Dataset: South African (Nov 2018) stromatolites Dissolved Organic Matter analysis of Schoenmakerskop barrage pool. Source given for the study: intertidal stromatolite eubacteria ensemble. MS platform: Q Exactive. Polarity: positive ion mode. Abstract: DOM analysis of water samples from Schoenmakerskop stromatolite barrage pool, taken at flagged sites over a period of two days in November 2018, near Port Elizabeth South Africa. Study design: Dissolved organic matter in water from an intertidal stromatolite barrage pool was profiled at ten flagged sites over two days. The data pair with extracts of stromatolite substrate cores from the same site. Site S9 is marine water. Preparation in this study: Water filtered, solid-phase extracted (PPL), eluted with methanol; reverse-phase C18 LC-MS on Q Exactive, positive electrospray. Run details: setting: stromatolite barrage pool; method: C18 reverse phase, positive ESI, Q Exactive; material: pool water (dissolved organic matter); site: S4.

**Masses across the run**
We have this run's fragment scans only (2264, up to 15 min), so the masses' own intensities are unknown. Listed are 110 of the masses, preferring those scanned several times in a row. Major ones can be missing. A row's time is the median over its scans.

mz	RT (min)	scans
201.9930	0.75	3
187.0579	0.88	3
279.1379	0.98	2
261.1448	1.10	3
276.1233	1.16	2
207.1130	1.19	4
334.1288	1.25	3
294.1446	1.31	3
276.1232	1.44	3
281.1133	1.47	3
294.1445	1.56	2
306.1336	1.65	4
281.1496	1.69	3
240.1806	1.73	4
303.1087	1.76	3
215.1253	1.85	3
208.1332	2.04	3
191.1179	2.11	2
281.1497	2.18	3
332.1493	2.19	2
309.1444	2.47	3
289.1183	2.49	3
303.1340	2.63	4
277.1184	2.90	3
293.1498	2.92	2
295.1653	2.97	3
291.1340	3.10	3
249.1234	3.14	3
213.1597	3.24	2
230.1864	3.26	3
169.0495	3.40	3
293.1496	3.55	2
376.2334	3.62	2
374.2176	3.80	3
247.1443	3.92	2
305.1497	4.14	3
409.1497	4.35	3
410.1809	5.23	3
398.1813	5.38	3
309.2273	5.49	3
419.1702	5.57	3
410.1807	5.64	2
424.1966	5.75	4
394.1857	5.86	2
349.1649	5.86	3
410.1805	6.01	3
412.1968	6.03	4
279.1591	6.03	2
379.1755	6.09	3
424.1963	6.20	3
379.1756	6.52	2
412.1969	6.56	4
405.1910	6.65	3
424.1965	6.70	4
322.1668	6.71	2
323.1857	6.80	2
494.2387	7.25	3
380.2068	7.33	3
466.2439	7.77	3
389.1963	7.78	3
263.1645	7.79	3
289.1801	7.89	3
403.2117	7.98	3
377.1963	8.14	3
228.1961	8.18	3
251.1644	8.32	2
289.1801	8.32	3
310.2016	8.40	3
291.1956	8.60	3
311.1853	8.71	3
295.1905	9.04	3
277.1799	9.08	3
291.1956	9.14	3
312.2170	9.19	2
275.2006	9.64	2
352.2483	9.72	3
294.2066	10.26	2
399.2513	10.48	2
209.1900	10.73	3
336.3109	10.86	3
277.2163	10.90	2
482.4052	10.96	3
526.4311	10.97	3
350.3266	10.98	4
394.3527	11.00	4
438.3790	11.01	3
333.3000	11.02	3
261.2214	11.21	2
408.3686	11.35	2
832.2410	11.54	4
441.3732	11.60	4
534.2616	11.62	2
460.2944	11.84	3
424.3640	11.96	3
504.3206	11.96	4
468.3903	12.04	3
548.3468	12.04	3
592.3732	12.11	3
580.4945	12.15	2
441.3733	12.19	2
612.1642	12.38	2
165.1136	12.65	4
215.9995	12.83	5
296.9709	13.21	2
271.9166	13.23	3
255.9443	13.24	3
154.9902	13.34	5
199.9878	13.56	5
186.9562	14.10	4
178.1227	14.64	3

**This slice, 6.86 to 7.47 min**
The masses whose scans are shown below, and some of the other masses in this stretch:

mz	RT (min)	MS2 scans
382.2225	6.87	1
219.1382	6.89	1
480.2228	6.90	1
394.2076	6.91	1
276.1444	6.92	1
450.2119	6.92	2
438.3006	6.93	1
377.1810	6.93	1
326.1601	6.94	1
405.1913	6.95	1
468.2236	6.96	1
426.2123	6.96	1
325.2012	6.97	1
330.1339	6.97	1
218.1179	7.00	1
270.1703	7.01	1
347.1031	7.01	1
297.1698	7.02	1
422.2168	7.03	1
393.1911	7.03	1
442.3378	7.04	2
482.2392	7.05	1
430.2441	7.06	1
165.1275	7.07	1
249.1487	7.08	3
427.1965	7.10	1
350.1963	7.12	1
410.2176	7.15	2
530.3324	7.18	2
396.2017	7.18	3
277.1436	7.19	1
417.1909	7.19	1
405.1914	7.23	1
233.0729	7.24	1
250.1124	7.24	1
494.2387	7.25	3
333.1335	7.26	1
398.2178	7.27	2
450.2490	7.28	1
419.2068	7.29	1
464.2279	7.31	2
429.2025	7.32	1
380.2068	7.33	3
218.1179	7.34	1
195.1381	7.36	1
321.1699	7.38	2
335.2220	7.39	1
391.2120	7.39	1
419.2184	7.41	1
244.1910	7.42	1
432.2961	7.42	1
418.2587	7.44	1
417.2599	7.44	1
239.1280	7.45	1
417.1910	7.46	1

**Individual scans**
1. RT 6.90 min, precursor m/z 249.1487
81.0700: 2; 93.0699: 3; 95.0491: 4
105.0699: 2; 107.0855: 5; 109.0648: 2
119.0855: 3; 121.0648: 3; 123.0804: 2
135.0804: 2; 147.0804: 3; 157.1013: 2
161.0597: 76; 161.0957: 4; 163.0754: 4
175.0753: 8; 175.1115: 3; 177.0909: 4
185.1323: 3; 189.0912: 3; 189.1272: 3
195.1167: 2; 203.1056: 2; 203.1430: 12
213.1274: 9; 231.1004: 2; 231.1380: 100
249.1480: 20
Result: Ion formula C15H21O3+; adduct and structure open. Confidence 1.00.
Peaks:
107.0855: C8H11+
161.0597: C10H9O2+ loss of C5H12O
161.0957: C11H13O+ loss of C4H8O2
175.0753: C11H11O2+ loss of C4H10O
177.0909: C11H13O2+ loss of C4H8O
203.1430: C14H19O+ loss of CH2O2
213.1274: C15H17O+ loss of 2 H2O
231.1380: C15H19O2+ loss of H2O
249.1480: C15H21O3+ (precursor)

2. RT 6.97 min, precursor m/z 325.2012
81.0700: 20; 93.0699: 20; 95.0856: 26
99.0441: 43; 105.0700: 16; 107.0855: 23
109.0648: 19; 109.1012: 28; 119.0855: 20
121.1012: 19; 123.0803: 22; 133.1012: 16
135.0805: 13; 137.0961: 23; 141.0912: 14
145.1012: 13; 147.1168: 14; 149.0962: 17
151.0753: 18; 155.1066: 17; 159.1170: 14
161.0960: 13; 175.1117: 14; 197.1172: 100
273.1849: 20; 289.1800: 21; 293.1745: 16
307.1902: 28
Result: Ion formula C18H29O5+; adduct and structure open. Confidence 0.95.
Peaks:
81.0700: C6H9+
93.0699: C7H9+
95.0856: C7H11+
99.0441: C5H7O2+
105.0700: C8H9+
107.0855: C8H11+
109.0648: C7H9O+
109.1012: C8H13+
119.0855: C9H11+
123.0803: C8H11O+
133.1012: C10H13+
135.0805: C9H11O+
137.0961: C9H13O+
141.0912: C8H13O2+
145.1012: C11H13+
147.1168: C11H15+
149.0962: C10H13O+
151.0753: C9H11O2+
155.1066: C9H15O2+
159.1170: C12H15+
161.0960: C11H13O+
175.1117: C12H15O+
197.1172: C11H17O3+
289.1800: C18H25O3+ loss of 2 H2O
293.1745: C17H25O4+ loss of CH4O
307.1902: C18H27O4+ loss of H2O

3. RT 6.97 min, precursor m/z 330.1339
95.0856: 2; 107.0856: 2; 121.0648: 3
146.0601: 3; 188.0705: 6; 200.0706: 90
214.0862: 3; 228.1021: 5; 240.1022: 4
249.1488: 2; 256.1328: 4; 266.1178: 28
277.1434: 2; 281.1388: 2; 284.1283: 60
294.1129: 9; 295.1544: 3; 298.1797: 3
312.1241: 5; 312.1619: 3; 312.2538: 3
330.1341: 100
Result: Ion formula C18H20NO5+; adduct and structure open. Confidence 0.99.
Peaks:
188.0705: C11H10NO2+
200.0706: C12H10NO2+
228.1021: C14H14NO2+
240.1022: C15H14NO2+ loss of C3H6O3
256.1328: C16H18NO2+ loss of C2H2O3
266.1178: C17H16NO2+ loss of CH2O2 + H2O
284.1283: C17H18NO3+ loss of CH2O2
294.1129: C18H16NO3+ loss of 2 H2O
312.1241: C18H18NO4+ loss of H2O
330.1341: C18H20NO5+ (precursor)

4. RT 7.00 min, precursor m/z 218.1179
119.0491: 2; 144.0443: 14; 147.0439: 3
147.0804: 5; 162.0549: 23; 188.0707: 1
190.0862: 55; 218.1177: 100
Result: Likely formula C13H15NO2 ([M+H]+, ion C13H16NO2+). Confidence 0.89.
Possible structures for C13H15NO2 [M+H]+ (probability):
2,4-diethoxyquinoline, CCOc1cc(OCC)c2ccccc2n1 22%
none of these 78%
Peaks:
144.0443: C9H6NO+ loss of C4H10O
147.0439: C9H7O2+ loss of C4H9N
147.0804: C10H11O+ loss of C3H5NO
162.0549: C9H8NO2+ loss of C4H8
190.0862: C11H12NO2+ loss of C2H4
218.1177: C13H16NO2+ (precursor)

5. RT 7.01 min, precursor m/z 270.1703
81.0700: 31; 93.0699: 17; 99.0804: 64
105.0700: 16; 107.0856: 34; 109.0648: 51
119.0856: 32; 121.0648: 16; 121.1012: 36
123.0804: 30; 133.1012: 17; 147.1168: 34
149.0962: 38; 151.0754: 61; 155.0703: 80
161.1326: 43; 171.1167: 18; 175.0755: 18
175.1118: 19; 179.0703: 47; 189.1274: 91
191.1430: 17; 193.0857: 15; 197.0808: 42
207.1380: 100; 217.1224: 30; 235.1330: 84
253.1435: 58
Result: Ion formula C14H24NO4+; adduct and structure open. Confidence 0.99.
Peaks:
81.0700: C6H9+
93.0699: C7H9+
99.0804: C6H11O+
105.0700: C8H9+
107.0856: C8H11+
109.0648: C7H9O+
119.0856: C9H11+
121.0648: C8H9O+
123.0804: C8H11O+
133.1012: C10H13+
147.1168: C11H15+
149.0962: C10H13O+
151.0754: C9H11O2+
155.0703: C8H11O3+
161.1326: C12H17+
171.1167: C13H15+
175.0755: C11H11O2+
175.1118: C12H15O+
189.1274: C13H17O+
191.1430: C13H19O+ loss of CH5NO3
193.0857: C11H13O3+
197.0808: C10H13O4+ loss of C4H11N
207.1380: C13H19O2+ loss of CH5NO2
217.1224: C14H17O2+ loss of 2 H2O + NH3
235.1330: C14H19O3+ loss of H2O + NH3
253.1435: C14H21O4+ loss of NH3

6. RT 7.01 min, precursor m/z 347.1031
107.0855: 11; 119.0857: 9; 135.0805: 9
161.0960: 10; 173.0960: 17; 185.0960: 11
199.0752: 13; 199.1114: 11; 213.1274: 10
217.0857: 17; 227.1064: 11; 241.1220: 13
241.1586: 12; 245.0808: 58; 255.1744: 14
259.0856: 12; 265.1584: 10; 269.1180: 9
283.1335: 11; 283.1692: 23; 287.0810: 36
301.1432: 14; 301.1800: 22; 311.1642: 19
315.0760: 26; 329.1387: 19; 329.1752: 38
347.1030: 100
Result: Losses from the precursor: CH4O to 315.0760, C2H4O2 to 287.0810. Low-mass fragments fit 135.0805 C9H11O+, 119.0857 C9H11+, 107.0855 C8H11+.

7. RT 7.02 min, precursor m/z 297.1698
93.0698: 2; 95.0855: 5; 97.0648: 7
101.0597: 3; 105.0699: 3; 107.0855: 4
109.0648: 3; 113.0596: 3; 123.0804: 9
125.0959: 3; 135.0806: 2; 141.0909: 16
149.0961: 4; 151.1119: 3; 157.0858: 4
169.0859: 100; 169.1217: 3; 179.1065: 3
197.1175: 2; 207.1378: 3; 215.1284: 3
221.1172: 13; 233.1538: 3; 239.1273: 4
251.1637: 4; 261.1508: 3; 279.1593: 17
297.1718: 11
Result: Ion formula C16H25O5+; adduct and structure open. Confidence 1.00.
Peaks:
95.0855: C7H11+
97.0648: C6H9O+
123.0804: C8H11O+
141.0909: C8H13O2+
149.0961: C10H13O+
169.0859: C9H13O3+
221.1172: C13H17O3+ loss of C3H8O2
239.1273: C13H19O4+ loss of C3H6O
251.1637: C15H23O3+ loss of CH2O2
279.1593: C16H23O4+ loss of H2O
297.1718: C16H25O5+ (precursor)

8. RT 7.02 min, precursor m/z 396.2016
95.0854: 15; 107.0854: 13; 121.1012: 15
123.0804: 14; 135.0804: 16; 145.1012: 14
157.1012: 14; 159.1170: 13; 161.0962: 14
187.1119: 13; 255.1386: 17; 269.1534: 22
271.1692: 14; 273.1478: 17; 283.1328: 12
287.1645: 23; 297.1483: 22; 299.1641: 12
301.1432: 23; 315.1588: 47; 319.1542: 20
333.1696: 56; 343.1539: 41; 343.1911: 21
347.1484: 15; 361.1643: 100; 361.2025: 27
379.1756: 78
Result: Likely formula C20H26O7 ([M+NH4]+, ion C20H30NO7+). Confidence 0.97.
Peaks:
95.0854: C7H11+
107.0854: C8H11+
123.0804: C8H11O+
135.0804: C9H11O+
145.1012: C11H13+
157.1012: C12H13+
159.1170: C12H15+
161.0962: C11H13O+
187.1119: C13H15O+
255.1386: C17H19O2+
269.1534: C18H21O2+
271.1692: C18H23O2+
273.1478: C17H21O3+
283.1328: C18H19O3+
287.1645: C18H23O3+
297.1483: C19H21O3+
299.1641: C19H23O3+
301.1432: C18H21O4+
315.1588: C19H23O4+
319.1542: C18H23O5+ loss of C2H7NO2
333.1696: C19H25O5+ loss of CH5NO2
343.1539: C20H23O5+ loss of 2 H2O + NH3
347.1484: C19H23O6+
361.1643: C20H25O6+ loss of H2O + NH3
379.1756: C20H27O7+ loss of NH3

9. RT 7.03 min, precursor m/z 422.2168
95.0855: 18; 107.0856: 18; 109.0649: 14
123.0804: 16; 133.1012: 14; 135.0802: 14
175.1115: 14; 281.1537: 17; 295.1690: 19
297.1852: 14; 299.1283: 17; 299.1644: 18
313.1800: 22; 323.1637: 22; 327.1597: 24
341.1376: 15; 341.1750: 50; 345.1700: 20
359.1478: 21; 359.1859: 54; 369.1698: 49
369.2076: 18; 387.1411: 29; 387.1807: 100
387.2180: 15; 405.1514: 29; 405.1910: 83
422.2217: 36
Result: Likely formula C22H28O7 ([M+NH4]+, ion C22H32NO7+). Confidence 0.95.
Peaks:
95.0855: C7H11+
107.0856: C8H11+
109.0649: C7H9O+
123.0804: C8H11O+
133.1012: C10H13+
135.0802: C9H11O+
175.1115: C12H15O+
281.1537: C19H21O2+
295.1690: C20H23O2+
297.1852: C20H25O2+
299.1644: C19H23O3+
313.1800: C20H25O3+
323.1637: C21H23O3+
327.1597: C20H23O4+
341.1376: C20H21O5+
341.1750: C21H25O4+
345.1700: C20H25O5+ loss of C2H7NO2
359.1478: C20H23O6+
359.1859: C21H27O5+ loss of CH5NO2
369.1698: C22H25O5+ loss of 2 H2O + NH3
387.1807: C22H27O6+ loss of H2O + NH3
405.1910: C22H29O7+ loss of NH3
422.2217: C22H32NO7+ (precursor)

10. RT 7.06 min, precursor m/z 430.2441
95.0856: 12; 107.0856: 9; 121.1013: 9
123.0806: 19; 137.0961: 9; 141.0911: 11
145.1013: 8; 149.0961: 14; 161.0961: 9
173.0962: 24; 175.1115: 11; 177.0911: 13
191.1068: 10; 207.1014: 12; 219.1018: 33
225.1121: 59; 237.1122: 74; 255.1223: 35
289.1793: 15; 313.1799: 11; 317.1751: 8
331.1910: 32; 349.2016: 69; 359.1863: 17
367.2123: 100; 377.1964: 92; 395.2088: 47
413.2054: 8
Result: Likely formula C21H32O8 ([M+NH4]+, ion C21H36NO8+). Confidence 0.92.
Peaks:
95.0856: C7H11+
107.0856: C8H11+
123.0806: C8H11O+
137.0961: C9H13O+
141.0911: C8H13O2+
145.1013: C11H13+
149.0961: C10H13O+
161.0961: C11H13O+
173.0962: C12H13O+
175.1115: C12H15O+
177.0911: C11H13O2+
191.1068: C12H15O2+
207.1014: C12H15O3+
219.1018: C13H15O3+
225.1121: C12H17O4+
237.1122: C13H17O4+
255.1223: C13H19O5+
289.1793: C18H25O3+
313.1799: C20H25O3+
317.1751: C19H25O4+
331.1910: C20H27O4+
349.2016: C20H29O5+
359.1863: C21H27O5+
367.2123: C20H31O6+ loss of CH5NO2
377.1964: C21H29O6+ loss of 2 H2O + NH3

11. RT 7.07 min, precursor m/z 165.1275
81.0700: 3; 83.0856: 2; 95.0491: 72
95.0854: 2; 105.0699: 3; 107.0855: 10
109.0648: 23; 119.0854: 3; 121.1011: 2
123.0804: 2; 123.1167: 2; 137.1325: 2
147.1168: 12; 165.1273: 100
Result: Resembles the [M+H]+ spectrum of Cashmeran (CC1C(C)(C)C2=C(C(=O)CCC2)C1(C)C, m/z 207.1743); the precursor differs by -C3H6. Formula C11H16O, [M+H]+. The scaffold is a hypothesis.
Peaks:
81.0700: C6H9+ loss of C5H8O
95.0491: C6H7O+ loss of C5H10
95.0854: C7H11+ loss of C4H6O
105.0699: C8H9+ loss of C3H8O
107.0855: C8H11+ loss of C3H6O
109.0648: C7H9O+ loss of C4H8
119.0854: C9H11+ loss of C2H6O
123.0804: C8H11O+ loss of C3H6
147.1168: C11H15+ loss of H2O
165.1273: C11H17O+ (precursor)

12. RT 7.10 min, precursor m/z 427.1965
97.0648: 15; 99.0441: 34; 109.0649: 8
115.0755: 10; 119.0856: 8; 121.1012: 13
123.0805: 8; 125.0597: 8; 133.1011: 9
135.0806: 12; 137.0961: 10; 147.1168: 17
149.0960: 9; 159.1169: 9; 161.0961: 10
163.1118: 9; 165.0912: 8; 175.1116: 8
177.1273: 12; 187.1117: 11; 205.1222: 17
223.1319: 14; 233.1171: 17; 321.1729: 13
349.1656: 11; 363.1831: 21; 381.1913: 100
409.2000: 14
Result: Ion formula probably C21H31O9+. Confidence 0.82.
Peaks:
97.0648: C6H9O+
99.0441: C5H7O2+
109.0649: C7H9O+
115.0755: C6H11O2+
119.0856: C9H11+
123.0805: C8H11O+
125.0597: C7H9O2+
133.1011: C10H13+
135.0806: C9H11O+
137.0961: C9H13O+
147.1168: C11H15+
149.0960: C10H13O+
159.1169: C12H15+
161.0961: C11H13O+
163.1118: C11H15O+
165.0912: C10H13O2+
175.1116: C12H15O+
177.1273: C12H17O+
187.1117: C13H15O+
205.1222: C13H17O2+
223.1319: C13H19O3+
233.1171: C14H17O3+
349.1656: C19H25O6+ loss of C2H6O3
381.1913: C20H29O7+ loss of CH2O2

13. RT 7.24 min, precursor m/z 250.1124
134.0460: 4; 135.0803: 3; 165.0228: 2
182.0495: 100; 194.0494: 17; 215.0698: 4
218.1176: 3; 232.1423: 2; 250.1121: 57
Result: Tentatively N-(3-methylbut-2-enyl)-2-methylsulfanyl-7H-purin-6-amine, CSc1nc(NCC=C(C)C)c2[nH]cnc2n1 (C11H15N5S, [M+H]+). Confidence 0.60.
Possible structures for C11H15N5S [M+H]+ (probability):
N-(3-methylbut-2-enyl)-2-methylsulfanyl-7H-purin-6-amine, CSc1nc(NCC=C(C)C)c2[nH]cnc2n1 60%
none of these 40%
Peaks:
134.0460: C5H4N5+
182.0495: C6H8N5S+ loss of C5H8
194.0494: C7H8N5S+ loss of C4H8
250.1121: C11H16N5S+ (precursor)

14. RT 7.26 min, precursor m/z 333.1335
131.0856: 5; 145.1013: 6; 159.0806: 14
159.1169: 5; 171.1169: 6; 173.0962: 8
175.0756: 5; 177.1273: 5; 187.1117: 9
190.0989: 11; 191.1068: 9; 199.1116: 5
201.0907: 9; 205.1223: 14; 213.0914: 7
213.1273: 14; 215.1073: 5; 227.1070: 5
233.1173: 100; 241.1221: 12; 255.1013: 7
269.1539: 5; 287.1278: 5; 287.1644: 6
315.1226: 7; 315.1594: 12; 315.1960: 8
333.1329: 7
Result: Ion formula probably C18H21O6+. Confidence 0.77.
Peaks:
131.0856: C10H11+
145.1013: C11H13+
159.0806: C11H11O+
159.1169: C12H15+
171.1169: C13H15+
173.0962: C12H13O+
175.0756: C11H11O2+
177.1273: C12H17O+
187.1117: C13H15O+
190.0989: C12H14O2+•
191.1068: C12H15O2+
199.1116: C14H15O+
201.0907: C13H13O2+
205.1223: C13H17O2+
213.0914: C14H13O2+
213.1273: C15H17O+
215.1073: C14H15O2+
227.1070: C15H15O2+
233.1173: C14H17O3+
241.1221: C16H17O2+ loss of C2H4O4
255.1013: C16H15O3+ loss of C2H6O3
287.1278: C17H19O4+ loss of CH2O2
315.1226: C18H19O5+ loss of H2O
333.1329: C18H21O6+ (precursor)

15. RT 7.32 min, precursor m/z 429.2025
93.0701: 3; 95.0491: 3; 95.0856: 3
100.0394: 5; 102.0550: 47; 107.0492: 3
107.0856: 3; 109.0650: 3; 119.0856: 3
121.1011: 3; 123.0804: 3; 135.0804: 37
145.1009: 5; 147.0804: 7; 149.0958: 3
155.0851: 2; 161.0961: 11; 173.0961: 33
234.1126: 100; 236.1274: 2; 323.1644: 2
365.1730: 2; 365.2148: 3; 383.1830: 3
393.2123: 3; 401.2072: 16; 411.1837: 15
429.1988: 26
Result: Likely formula C23H28N2O6 ([M+H]+, ion C23H29N2O6+). Confidence 0.81.
Possible structures for C23H28N2O6 [M+H]+ (probability):
CC(C)(c1ccc(OCC(O)CNC=O)cc1)c1ccc(OCC2CNC(=O)O2)cc1 (in silico) 15%
none of these 85%
Peaks:
100.0394: C4H6NO2+
102.0550: C4H8NO2+
135.0804: C9H11O+
145.1009: C11H13+
147.0804: C10H11O+
161.0961: C11H13O+
173.0961: C12H13O+
234.1126: C13H16NO3+
401.2072: C22H29N2O5+ loss of CO
429.1988: C23H29N2O6+ (precursor)

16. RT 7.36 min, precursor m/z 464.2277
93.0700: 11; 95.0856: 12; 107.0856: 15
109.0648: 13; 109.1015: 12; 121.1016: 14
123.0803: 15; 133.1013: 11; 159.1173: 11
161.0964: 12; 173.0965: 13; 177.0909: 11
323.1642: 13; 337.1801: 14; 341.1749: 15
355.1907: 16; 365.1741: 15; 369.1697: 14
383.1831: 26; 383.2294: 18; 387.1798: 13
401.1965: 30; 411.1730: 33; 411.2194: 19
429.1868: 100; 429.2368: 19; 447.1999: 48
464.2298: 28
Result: Likely formula C24H30O8 ([M+NH4]+, ion C24H34NO8+). Confidence 0.78.
Peaks:
93.0700: C7H9+
95.0856: C7H11+
107.0856: C8H11+
109.0648: C7H9O+
109.1015: C8H13+
123.0803: C8H11O+
133.1013: C10H13+
159.1173: C12H15+
161.0964: C11H13O+
173.0965: C12H13O+
177.0909: C11H13O2+
323.1642: C21H23O3+
337.1801: C22H25O3+
341.1749: C21H25O4+
355.1907: C22H27O4+
365.1741: C23H25O4+
369.1697: C22H25O5+
387.1798: C22H27O6+ loss of C2H7NO2
401.1965: C23H29O6+ loss of CH5NO2
447.1999: C24H31O8+ loss of NH3
464.2298: C24H34NO8+ (precursor)

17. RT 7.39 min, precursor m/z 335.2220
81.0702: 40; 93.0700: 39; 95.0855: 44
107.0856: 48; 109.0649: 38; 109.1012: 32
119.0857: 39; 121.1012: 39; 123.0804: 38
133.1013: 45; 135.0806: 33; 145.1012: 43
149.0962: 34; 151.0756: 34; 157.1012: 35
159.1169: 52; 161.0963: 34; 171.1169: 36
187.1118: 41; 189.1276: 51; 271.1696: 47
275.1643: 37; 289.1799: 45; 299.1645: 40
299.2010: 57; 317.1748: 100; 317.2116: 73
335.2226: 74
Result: Ion formula C20H31O4+; adduct and structure open. Confidence 1.00.
Peaks:
81.0702: C6H9+
93.0700: C7H9+
95.0855: C7H11+
107.0856: C8H11+
109.0649: C7H9O+
109.1012: C8H13+
119.0857: C9H11+
123.0804: C8H11O+
133.1013: C10H13+
135.0806: C9H11O+
145.1012: C11H13+
149.0962: C10H13O+
151.0756: C9H11O2+
157.1012: C12H13+
159.1169: C12H15+
161.0963: C11H13O+
171.1169: C13H15+
187.1118: C13H15O+
189.1276: C13H17O+
271.1696: C18H23O2+
275.1643: C17H23O3+ loss of C3H8O
289.1799: C18H25O3+ loss of C2H6O
299.2010: C20H27O2+ loss of 2 H2O
317.2116: C20H29O3+ loss of H2O
335.2226: C20H31O4+ (precursor)

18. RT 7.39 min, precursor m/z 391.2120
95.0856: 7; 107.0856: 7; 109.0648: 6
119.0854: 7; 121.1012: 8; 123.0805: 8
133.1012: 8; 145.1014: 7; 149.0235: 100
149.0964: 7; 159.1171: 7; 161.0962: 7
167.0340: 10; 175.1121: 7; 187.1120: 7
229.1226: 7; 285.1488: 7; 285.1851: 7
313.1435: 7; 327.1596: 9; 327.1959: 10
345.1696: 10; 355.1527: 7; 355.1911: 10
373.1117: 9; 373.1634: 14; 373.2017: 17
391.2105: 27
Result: Ion formula C22H31O6+; adduct and structure open. Confidence 1.00.
Peaks:
95.0856: C7H11+
107.0856: C8H11+
109.0648: C7H9O+
119.0854: C9H11+
123.0805: C8H11O+
133.1012: C10H13+
145.1014: C11H13+
149.0235: C8H5O3+
149.0964: C10H13O+
159.1171: C12H15+
161.0962: C11H13O+
167.0340: C8H7O4+
175.1121: C12H15O+
187.1120: C13H15O+
229.1226: C15H17O2+
285.1488: C18H21O3+
285.1851: C19H25O2+
313.1435: C19H21O4+
327.1596: C20H23O4+
327.1959: C21H27O3+ loss of CH2O2 + H2O
345.1696: C20H25O5+ loss of C2H6O
355.1911: C22H27O4+ loss of 2 H2O
373.2017: C22H29O5+ loss of H2O
391.2105: C22H31O6+ (precursor)

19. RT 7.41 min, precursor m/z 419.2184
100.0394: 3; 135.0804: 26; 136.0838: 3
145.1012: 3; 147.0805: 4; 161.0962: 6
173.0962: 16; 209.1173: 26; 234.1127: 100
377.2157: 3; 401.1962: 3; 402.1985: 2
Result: Likely formula C22H27NO6 ([M+NH4]+, ion C22H31N2O6+). Confidence 0.96.
Possible structures for C22H27NO6 [M+NH4]+ (probability):
CC(C)(c1ccc(OCC(O)CO)cc1)c1ccc(OCC2CNC(=O)O2)cc1 (in silico) 19%
none of these 81%
Peaks:
135.0804: C9H11O+
147.0805: C10H11O+
161.0962: C11H13O+
173.0962: C12H13O+
209.1173: C12H17O3+
234.1127: C13H16NO3+

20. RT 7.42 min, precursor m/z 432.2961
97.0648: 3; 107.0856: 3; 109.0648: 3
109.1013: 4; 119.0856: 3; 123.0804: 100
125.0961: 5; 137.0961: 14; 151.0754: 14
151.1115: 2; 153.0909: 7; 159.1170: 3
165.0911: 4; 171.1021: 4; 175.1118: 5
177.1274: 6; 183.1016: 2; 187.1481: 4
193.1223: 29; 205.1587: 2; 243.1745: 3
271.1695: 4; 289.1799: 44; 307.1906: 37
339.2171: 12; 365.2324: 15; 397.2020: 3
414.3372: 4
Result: Likely formula C22H38O7 ([M+NH4]+, ion C22H42NO7+). Confidence 0.83.
Possible structures for C22H38O7 [M+NH4]+ (probability):
CCC1OC(=O)C(C)C(=O)C(C)CC(C)(OC)CC(C)C(=O)C(C)C(O)C1(C)O 11%
COC1C(C)CC2(CO2)C(=O)C(C)C(O)C(C)C(C)OC(=O)C(C)C(OC)C1C 5%
CCC1OC(=O)C(C)C(O)C(C)C2OC3(OC1(C)C(O)C3C)C(C)CC2(C)OC 4%
none of these 80%
Peaks:
123.0804: C8H11O+
125.0961: C8H13O+
137.0961: C9H13O+
151.0754: C9H11O2+
153.0909: C9H13O2+
171.1021: C9H15O3+
175.1118: C12H15O+
177.1274: C12H17O+
187.1481: C14H19+
193.1223: C12H17O2+
339.2171: C19H31O5+
365.2324: C21H33O5+

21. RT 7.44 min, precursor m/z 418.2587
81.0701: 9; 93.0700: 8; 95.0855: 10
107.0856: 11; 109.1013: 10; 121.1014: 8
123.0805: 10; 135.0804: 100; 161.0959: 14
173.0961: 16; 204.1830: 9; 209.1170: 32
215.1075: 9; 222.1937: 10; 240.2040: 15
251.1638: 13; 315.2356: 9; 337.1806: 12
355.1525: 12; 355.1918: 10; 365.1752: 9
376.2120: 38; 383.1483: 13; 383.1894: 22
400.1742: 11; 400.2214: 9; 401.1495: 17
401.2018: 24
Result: Tentative formulas, best first: C24H36NO5+ 0.27. Losses from the precursor: C3H6 to 376.2120. Low-mass fragments fit 135.0804 C9H11O+, 123.0805 C8H11O+, 109.1013 C8H13+, 107.0856 C8H11+, 95.0855 C7H11+, 93.0700 C7H9+, 81.0701 C6H9+.

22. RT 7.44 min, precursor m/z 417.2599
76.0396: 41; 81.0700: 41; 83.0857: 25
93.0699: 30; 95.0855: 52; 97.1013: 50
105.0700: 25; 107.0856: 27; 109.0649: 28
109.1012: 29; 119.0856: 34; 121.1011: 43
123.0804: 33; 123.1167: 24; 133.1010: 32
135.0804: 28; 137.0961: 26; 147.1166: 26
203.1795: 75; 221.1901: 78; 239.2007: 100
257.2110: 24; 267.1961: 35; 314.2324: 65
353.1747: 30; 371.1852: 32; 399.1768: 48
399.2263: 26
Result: Tentative formulas, best first: C20H37N2O7+ 0.39. Low-mass fragments fit 147.1166 C11H15+, 137.0961 C9H13O+, 135.0804 C9H11O+, 133.1010 C10H13+, 123.1167 C9H15+, 123.0804 C8H11O+, 119.0856 C9H11+, 109.1012 C8H13+, 109.0649 C7H9O+, 107.0856 C8H11+, 105.0700 C8H9+, 97.1013 C7H13+, 95.0855 C7H11+, 93.0699 C7H9+, 83.0857 C6H11+, 81.0700 C6H9+, 76.0396 C2H6NO2+.

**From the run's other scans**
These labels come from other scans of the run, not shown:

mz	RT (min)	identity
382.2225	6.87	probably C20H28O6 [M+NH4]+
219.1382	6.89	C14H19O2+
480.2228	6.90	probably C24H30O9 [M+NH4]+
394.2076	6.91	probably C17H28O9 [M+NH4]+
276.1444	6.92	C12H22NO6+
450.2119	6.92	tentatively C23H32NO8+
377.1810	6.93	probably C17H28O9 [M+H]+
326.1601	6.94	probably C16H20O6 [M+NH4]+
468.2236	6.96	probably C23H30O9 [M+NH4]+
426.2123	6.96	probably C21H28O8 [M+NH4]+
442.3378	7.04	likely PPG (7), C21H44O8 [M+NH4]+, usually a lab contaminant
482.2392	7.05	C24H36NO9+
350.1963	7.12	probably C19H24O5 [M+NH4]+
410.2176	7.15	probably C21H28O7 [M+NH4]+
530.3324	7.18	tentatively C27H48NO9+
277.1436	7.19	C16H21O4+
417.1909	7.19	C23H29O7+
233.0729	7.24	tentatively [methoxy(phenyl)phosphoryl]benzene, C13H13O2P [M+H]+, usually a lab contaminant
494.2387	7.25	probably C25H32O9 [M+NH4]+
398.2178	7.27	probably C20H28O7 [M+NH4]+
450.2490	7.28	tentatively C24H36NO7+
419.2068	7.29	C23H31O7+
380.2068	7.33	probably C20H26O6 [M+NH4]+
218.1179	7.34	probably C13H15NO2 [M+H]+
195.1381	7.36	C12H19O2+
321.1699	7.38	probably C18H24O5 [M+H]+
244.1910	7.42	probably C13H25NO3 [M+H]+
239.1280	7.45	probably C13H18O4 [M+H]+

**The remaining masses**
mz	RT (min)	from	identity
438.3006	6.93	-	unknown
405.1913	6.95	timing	probably [M+H]+ of the molecule that gives 422.2168 (C22H28O7)
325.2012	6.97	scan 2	C18H29O5+
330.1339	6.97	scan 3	C18H20NO5+
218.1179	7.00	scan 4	probably C13H15NO2 [M+H]+
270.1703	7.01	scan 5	C14H24NO4+
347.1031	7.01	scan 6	unknown
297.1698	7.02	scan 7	C16H25O5+
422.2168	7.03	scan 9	probably C22H28O7 [M+NH4]+
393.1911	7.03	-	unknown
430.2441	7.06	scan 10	probably C21H32O8 [M+NH4]+
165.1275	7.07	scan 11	probably C11H16O [M+H]+
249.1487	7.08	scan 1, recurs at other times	C15H21O3+ (perhaps background, or a peak's tail)
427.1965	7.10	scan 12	tentatively C21H31O9+
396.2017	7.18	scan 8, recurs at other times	probably C20H26O7 [M+NH4]+ (perhaps background, or a peak's tail)
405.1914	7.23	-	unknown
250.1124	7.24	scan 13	tentatively N-(3-methylbut-2-enyl)-2-methylsulfanyl-7H-purin-6-amine, C11H15N5S [M+H]+
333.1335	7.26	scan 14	tentatively C18H21O6+
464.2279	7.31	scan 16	probably C24H30O8 [M+NH4]+
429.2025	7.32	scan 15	probably C23H28N2O6 [M+H]+
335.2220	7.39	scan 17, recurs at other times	C20H31O4+ (perhaps background, or a peak's tail)
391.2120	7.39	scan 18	C22H31O6+
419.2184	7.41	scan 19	probably C22H27NO6 [M+NH4]+
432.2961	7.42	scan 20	probably C22H38O7 [M+NH4]+
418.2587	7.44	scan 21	unknown
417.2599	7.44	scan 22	unknown
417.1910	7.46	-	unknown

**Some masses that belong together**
- At 7.03 min, 2 masses probably come from one molecule, C22H28O7: 422.2168 [M+NH4]+ and 405.1913 [M+H]+.